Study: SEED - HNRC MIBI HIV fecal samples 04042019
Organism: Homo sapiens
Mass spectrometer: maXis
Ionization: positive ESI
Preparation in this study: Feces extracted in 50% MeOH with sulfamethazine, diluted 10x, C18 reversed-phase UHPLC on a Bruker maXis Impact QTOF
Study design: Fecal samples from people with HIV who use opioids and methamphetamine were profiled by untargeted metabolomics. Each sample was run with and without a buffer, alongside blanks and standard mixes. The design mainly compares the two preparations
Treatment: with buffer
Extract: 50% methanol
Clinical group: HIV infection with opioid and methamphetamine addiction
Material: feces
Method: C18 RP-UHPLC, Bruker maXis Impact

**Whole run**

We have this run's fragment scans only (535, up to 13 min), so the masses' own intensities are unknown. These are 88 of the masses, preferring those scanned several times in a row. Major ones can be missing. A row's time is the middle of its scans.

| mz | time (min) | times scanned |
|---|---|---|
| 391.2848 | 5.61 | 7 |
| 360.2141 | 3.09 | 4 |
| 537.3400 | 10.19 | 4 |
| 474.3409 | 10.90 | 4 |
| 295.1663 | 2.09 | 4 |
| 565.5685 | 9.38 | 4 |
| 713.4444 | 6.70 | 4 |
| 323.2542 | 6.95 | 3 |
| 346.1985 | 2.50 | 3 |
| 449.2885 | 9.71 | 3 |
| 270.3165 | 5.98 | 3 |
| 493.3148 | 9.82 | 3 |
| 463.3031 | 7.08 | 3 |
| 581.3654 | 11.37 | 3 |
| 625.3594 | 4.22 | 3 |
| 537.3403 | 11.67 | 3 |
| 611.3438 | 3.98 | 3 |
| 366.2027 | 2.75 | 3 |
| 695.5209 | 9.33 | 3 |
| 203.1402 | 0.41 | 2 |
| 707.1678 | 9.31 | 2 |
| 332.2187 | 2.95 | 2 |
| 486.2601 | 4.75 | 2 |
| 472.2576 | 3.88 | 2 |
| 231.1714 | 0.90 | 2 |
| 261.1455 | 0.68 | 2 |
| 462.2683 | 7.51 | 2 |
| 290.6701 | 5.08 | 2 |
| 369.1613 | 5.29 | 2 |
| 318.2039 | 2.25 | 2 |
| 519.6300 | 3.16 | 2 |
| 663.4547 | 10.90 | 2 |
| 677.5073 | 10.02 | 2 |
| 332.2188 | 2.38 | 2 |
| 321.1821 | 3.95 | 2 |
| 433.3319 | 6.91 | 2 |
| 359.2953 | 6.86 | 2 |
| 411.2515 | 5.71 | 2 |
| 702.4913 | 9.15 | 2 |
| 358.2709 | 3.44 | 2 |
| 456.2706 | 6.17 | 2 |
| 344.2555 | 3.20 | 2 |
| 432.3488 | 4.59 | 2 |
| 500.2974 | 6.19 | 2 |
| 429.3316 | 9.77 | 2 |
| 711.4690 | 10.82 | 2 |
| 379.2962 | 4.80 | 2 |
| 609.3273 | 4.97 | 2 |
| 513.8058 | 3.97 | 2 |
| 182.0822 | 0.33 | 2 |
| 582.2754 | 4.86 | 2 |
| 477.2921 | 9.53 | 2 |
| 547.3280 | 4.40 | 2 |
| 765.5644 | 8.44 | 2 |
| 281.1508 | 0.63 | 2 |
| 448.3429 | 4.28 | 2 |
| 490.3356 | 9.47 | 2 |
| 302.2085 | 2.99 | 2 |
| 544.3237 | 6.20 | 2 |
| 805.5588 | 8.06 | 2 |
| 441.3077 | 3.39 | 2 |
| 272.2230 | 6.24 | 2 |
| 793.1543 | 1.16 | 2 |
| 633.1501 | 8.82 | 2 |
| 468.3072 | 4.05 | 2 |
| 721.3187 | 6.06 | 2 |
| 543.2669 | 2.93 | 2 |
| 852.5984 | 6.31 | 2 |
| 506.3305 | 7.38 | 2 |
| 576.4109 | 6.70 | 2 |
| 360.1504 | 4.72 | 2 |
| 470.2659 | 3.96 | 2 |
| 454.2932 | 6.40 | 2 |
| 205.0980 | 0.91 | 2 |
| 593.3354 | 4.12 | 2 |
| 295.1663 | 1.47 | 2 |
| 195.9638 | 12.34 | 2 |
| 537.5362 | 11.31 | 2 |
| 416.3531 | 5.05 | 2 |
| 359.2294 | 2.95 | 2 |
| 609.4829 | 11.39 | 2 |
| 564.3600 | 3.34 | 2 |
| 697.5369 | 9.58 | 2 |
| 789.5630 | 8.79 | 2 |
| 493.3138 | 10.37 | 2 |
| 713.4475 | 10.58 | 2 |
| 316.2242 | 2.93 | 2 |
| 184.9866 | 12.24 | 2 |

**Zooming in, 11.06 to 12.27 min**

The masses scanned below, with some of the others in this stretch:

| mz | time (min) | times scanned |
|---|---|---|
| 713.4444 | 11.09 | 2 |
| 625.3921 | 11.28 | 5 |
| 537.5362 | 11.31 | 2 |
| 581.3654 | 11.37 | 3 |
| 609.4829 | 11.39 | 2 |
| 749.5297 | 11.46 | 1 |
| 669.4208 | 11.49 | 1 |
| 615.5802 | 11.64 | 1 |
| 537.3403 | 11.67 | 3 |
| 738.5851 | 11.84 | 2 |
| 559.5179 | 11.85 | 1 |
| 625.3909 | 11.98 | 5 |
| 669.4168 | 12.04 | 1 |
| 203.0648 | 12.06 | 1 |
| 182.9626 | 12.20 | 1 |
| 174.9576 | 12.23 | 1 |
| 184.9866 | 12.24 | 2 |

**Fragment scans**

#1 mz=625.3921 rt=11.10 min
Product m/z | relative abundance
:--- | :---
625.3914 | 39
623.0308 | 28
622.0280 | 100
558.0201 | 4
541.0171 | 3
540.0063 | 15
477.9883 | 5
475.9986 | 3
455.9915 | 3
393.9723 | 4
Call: Best ion formula, uncertain: C32H58NaO10+. Another ion of the same compound would help confirm this. Much of the strong signal is not assigned to this ion.

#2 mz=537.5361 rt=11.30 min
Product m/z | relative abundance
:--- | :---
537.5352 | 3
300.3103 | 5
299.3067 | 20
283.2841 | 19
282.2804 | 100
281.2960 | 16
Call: Tentatively N-[2-(hexadecanoylamino)ethyl]hexadecanamide, CCCCCCCCCCCCCCCC(=O)NCCNC(=O)CCCCCCCCCCCCCCC or a related isomer (C34H68N2O2, [M+H]+). Likely class: Fatty Acyls.

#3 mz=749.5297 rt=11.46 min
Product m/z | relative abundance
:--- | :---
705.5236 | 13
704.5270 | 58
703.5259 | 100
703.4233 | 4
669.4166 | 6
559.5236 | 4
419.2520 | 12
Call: Neutral losses: CH2O2 to 703.5259. Tentative formulas, best first: C42H73N2O9+, score 0.14.

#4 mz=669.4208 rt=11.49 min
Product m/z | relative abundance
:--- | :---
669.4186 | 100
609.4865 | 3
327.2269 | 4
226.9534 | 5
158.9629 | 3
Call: Composition C34H62NaO11+; not identified further. Another ion of the same compound would help confirm this.

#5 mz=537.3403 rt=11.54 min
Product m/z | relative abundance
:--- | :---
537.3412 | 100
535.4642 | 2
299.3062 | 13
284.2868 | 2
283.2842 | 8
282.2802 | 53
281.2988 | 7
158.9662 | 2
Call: Composition C28H50NaO8+; not identified further. Another ion of the same compound would help confirm this.

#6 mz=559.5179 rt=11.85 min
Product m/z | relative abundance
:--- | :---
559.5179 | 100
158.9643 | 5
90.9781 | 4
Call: Reads as inorganic or metal-containing ion. This scan alone may not settle the call.

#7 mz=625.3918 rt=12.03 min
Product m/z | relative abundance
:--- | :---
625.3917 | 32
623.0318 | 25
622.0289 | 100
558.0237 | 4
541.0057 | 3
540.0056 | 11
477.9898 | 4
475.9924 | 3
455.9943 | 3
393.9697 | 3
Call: Best ion formula, uncertain: C32H58NaO10+. Another ion of the same compound would help confirm this. Much of the strong signal is not assigned to this ion.

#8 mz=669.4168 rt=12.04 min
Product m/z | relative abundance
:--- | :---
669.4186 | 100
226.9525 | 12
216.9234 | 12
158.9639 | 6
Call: Best ion formula, uncertain: C34H62NaO11+. Another ion of the same compound would help confirm this.

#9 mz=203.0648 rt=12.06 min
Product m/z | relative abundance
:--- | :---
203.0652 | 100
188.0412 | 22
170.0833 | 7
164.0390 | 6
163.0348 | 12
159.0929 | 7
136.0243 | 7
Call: Ion C11H11N2S+, likely [M+H]+ of C11H10N2S; structure open. Likely class: Benzimidazoles.
Possible structures (probability):
1,6-dimethyl-[1,3]thiazolo[3,2-a]benzimidazole, Cc1ccc2c(c1)nc1scc(C)n12 as [M+H]+ 0.27
1,4-dimethyl-[1,3]thiazolo[3,2-a]benzimidazol-4-ium, Cc1csc2n1c1ccccc1[n+]2C as [M]+ 0.15
Cc1ccc2nc3scc(C)n3c2c1 as [M+H]+ (in silico) 0.10
none of these 0.48

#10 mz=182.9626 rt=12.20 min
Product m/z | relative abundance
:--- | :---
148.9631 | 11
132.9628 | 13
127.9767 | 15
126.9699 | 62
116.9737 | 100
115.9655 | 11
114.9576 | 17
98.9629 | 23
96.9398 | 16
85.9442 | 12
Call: Reads as inorganic or metal-containing ion.

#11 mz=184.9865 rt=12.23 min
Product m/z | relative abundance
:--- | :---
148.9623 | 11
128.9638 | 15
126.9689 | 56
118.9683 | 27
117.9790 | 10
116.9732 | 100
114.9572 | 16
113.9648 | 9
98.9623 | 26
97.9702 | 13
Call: Reads as inorganic or metal-containing ion.

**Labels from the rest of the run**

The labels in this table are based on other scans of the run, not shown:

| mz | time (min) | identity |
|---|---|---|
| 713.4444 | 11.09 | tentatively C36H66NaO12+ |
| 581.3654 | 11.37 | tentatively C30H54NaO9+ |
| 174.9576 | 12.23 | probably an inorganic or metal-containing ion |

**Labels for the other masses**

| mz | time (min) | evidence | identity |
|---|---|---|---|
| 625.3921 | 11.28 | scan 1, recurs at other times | tentatively C32H58NaO10+ (the spectrum may be mixed) (perhaps background, or a peak's tail) |
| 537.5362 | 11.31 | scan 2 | tentatively N-[2-(hexadecanoylamino)ethyl]hexadecanamide or an isomer, C34H68N2O2 [M+H]+, usually a lab contaminant |
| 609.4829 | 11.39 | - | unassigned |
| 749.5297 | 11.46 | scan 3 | unassigned |
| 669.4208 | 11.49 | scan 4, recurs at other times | probably C34H62NaO11+ (perhaps background, or a peak's tail) |
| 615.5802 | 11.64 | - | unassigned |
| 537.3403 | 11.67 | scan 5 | probably C28H50NaO8+ |
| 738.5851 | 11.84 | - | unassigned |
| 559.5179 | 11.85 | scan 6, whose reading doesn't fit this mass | unassigned |
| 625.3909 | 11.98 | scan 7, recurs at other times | tentatively C32H58NaO10+ (the spectrum may be mixed) (perhaps background, or a peak's tail) |
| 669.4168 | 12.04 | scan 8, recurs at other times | tentatively C34H62NaO11+ (perhaps background, or a peak's tail) |
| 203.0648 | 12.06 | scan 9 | probably C11H10N2S [M+H]+ |
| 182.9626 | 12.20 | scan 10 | probably an inorganic or metal-containing ion |
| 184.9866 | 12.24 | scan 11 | probably an inorganic or metal-containing ion |